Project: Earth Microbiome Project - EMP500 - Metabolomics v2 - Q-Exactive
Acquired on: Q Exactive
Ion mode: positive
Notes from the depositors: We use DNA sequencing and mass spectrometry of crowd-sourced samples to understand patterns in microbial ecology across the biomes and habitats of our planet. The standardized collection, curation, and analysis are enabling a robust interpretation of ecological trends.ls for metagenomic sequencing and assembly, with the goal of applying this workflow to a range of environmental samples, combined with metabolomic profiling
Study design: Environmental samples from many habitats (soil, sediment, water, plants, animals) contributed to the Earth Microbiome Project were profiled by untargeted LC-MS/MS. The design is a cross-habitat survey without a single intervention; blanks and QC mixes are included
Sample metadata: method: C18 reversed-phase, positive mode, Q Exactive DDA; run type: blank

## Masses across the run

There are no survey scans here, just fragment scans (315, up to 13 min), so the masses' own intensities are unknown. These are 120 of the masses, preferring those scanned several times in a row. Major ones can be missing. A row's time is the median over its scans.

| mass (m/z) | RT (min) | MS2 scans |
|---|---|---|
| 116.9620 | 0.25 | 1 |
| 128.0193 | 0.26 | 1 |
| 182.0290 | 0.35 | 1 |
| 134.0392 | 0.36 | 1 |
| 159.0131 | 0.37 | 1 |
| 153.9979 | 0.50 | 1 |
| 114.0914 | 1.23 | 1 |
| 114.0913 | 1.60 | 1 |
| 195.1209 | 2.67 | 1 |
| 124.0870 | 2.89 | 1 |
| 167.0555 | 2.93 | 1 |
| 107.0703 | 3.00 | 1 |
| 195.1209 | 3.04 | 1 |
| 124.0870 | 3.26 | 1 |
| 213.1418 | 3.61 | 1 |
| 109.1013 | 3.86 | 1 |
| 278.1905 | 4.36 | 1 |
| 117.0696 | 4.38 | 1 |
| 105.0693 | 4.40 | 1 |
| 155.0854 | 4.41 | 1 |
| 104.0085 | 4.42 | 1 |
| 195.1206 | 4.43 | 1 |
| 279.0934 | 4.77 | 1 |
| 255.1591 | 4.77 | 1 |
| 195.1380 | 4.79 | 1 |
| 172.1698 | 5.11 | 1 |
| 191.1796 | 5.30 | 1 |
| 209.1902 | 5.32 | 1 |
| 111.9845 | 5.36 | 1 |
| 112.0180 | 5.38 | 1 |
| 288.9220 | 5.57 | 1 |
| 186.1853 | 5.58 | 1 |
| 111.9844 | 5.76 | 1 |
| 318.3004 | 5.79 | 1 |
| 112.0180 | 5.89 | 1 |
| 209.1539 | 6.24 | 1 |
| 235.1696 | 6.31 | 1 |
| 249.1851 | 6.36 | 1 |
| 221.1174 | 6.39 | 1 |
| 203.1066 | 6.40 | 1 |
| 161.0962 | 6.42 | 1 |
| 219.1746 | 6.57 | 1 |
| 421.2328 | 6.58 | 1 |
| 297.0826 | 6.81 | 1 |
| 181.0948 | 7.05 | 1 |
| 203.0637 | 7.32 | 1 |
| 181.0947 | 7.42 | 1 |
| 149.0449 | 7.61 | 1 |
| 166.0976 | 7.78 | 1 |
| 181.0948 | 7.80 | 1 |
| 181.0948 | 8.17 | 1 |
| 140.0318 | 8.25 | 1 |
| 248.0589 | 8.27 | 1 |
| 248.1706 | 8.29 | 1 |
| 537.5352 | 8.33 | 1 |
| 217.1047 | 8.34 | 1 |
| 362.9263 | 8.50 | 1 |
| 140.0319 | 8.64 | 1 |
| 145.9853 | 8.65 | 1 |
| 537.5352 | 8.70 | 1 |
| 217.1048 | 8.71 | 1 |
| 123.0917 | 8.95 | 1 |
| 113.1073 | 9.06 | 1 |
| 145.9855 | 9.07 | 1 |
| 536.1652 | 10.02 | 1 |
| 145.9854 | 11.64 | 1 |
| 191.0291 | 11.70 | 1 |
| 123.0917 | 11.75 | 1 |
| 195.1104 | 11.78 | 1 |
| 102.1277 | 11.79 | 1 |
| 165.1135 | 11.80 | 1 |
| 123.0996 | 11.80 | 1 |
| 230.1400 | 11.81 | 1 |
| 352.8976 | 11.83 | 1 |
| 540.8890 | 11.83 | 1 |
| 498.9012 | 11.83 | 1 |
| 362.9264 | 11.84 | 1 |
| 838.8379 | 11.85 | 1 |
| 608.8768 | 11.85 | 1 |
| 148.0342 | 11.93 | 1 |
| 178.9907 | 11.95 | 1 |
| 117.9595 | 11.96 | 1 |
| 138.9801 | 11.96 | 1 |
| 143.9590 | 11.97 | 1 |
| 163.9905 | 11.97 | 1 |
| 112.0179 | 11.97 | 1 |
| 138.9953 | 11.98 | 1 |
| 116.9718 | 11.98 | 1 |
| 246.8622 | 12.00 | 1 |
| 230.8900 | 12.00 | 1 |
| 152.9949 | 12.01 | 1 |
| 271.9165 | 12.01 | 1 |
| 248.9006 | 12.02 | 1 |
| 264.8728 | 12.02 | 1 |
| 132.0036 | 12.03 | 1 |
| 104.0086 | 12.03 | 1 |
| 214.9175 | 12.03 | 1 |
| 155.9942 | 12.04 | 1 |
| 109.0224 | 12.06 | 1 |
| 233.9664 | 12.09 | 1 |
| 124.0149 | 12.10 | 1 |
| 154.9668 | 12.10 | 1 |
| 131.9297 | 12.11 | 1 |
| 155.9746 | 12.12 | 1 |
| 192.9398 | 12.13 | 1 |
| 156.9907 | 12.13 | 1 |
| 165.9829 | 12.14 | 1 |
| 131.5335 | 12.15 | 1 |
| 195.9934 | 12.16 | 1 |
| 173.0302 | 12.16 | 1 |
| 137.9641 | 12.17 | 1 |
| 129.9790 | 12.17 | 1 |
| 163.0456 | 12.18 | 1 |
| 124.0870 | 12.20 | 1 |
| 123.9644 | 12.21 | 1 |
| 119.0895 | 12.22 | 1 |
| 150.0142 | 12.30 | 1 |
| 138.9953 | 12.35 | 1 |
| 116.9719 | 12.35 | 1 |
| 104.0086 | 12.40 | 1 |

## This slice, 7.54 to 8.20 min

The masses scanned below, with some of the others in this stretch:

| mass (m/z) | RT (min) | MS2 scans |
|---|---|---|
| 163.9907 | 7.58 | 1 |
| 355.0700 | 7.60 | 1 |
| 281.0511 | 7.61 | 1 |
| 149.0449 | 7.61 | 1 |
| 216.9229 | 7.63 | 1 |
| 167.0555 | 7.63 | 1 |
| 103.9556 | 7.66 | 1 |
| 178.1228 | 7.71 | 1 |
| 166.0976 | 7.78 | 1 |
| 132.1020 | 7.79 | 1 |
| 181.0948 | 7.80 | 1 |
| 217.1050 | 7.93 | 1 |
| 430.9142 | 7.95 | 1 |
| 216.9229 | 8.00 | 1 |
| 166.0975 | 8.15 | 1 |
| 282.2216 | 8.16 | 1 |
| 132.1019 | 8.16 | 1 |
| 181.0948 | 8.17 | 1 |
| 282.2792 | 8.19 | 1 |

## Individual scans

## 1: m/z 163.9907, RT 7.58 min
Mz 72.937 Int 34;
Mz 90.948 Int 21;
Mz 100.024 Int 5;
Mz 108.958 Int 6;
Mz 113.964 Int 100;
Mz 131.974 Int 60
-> Reads as inorganic or metal-containing ion.

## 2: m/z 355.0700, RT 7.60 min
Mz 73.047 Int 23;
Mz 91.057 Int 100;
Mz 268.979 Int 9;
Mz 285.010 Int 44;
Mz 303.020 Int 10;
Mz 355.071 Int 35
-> Reads as siloxane background ion.

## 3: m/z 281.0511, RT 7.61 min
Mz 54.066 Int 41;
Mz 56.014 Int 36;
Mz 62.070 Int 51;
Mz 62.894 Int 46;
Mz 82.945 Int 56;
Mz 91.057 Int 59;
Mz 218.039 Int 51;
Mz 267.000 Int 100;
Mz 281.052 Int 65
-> Reads as siloxane background ion. A better scan would help confirm this.

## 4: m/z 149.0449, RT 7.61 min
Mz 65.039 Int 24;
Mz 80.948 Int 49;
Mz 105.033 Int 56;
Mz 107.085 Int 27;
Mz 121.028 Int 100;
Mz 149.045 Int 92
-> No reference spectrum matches. Formula: undetermined.

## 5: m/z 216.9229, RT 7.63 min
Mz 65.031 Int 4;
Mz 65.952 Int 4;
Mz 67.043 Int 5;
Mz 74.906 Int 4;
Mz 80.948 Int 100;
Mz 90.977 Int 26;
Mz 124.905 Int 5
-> Reads as inorganic or metal-containing ion.

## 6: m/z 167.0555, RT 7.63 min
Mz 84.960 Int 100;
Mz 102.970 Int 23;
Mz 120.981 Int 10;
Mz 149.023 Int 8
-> C6H7N4O2+; most likely C6H6N4O2 as [M+H]+. No structure assigned. Some main peaks are unassigned, so the spectrum may be mixed.

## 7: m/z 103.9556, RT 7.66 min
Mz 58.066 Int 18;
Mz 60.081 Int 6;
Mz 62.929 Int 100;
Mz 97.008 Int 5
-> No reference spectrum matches. Formula: undetermined.

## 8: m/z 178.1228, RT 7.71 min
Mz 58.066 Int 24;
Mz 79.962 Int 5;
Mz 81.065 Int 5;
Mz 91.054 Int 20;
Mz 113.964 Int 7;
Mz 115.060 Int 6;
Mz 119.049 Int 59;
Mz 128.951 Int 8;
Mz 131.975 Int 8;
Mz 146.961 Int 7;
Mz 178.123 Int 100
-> Ion formula C11H16NO+; adduct and structure open. A better scan would help confirm this.
Possible structures for C11H16NO [M]+ (probability):
25% (2-formylphenyl)methyl-trimethylazanium, C[N+](C)(C)Cc1ccccc1C=O
15% trimethyl(phenacyl)azanium, C[N+](C)(C)CC(=O)c1ccccc1
9% (3-formylphenyl)methyl-trimethylazanium, C[N+](C)(C)Cc1cccc(C=O)c1
6% (4-formylphenyl)methyl-trimethylazanium, C[N+](C)(C)Cc1ccc(C=O)cc1
45% other
Peaks:
58.066 = C3H8N+
91.054 = C7H7+ loss of C4H9NO
119.049 = C8H7O+ loss of C3H9N
178.123 = C11H16NO+ (precursor)

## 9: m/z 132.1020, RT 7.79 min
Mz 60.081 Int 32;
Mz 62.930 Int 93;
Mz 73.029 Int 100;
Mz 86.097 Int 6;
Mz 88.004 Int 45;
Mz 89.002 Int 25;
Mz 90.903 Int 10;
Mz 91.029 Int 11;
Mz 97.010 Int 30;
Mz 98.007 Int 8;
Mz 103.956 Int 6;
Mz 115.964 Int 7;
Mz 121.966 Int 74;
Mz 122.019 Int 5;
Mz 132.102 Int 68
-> C6H14NO2+; most likely C6H14NO2 as [M]+. No structure assigned. Some main peaks are unassigned, so the spectrum may be mixed.

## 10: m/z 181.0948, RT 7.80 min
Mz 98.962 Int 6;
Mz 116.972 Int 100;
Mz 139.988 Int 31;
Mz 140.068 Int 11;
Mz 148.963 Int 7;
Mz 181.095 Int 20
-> Best ion formula, uncertain: C7H14N2NaO2+. Some main peaks are unassigned, so the spectrum may be mixed.

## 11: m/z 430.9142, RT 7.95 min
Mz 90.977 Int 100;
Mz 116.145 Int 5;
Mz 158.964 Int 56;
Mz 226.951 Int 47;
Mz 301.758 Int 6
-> Reads as salt cluster ion.

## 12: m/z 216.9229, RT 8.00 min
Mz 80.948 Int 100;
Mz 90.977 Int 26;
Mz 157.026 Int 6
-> Reads as salt cluster ion (C2H2O4ClNa4+).

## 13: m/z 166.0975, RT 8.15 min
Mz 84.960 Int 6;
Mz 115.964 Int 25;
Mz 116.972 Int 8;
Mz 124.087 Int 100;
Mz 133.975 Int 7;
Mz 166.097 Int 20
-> C8H12N3O+; most likely C8H11N3O as [M+H]+. No structure assigned. A better scan would help confirm this.
Peaks:
124.087 = C6H10N3+ loss of C2H2O
166.097 = C8H12N3O+ (precursor)

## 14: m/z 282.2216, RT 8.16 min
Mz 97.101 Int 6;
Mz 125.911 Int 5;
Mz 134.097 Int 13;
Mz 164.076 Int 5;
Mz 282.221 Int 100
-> C20H28N+; most likely C20H27N as [M+H]+. No structure assigned.
Peaks:
97.101 = C7H13+
134.097 = C9H12N+
282.221 = C20H28N+ (precursor)

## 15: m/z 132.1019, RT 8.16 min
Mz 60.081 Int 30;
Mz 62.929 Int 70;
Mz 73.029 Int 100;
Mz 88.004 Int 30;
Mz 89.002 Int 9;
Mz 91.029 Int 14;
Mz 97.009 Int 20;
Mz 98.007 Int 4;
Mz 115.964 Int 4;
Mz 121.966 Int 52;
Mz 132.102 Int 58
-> C6H14NO2+; most likely C6H14NO2 as [M]+. No structure assigned.

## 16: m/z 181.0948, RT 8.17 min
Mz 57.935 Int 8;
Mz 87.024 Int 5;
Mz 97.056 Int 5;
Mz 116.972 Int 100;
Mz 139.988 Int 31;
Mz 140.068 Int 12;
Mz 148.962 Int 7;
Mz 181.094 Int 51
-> Best ion formula, uncertain: C7H14N2NaO2+. Some main peaks are unassigned, so the spectrum may be mixed.

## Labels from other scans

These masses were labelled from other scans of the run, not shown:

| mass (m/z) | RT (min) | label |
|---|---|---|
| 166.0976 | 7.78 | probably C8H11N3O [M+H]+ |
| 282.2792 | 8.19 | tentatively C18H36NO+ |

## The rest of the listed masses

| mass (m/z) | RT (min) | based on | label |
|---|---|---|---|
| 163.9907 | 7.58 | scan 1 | probably an inorganic or metal-containing ion |
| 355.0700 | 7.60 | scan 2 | probably a siloxane background ion |
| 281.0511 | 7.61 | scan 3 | probably a siloxane background ion |
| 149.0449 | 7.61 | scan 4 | unlabelled |
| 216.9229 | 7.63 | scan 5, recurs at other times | probably an inorganic or metal-containing ion (perhaps background, or a peak's tail) |
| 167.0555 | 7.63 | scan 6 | probably C6H6N4O2 [M+H]+ (the spectrum may be mixed) |
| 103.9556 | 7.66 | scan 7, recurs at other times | unlabelled (perhaps background, or a peak's tail) |
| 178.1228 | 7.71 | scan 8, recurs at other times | probably C11H16NO+ (perhaps background, or a peak's tail) |
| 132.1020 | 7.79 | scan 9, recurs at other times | probably C6H14NO2 [M]+ (the spectrum may be mixed) (perhaps background, or a peak's tail) |
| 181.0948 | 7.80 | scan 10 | tentatively C7H14N2NaO2+ (the spectrum may be mixed) |
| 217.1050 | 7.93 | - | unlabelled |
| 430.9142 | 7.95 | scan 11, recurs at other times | probably a salt cluster ion (perhaps background, or a peak's tail) |
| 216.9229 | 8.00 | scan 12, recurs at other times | probably a salt cluster ion (perhaps background, or a peak's tail) |
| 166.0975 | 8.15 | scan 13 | probably C8H11N3O [M+H]+ |
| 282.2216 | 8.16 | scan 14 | probably C20H27N [M+H]+ |
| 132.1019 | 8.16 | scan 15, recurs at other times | probably C6H14NO2 [M]+ (perhaps background, or a peak's tail) |
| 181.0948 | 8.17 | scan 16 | tentatively C7H14N2NaO2+ (the spectrum may be mixed) |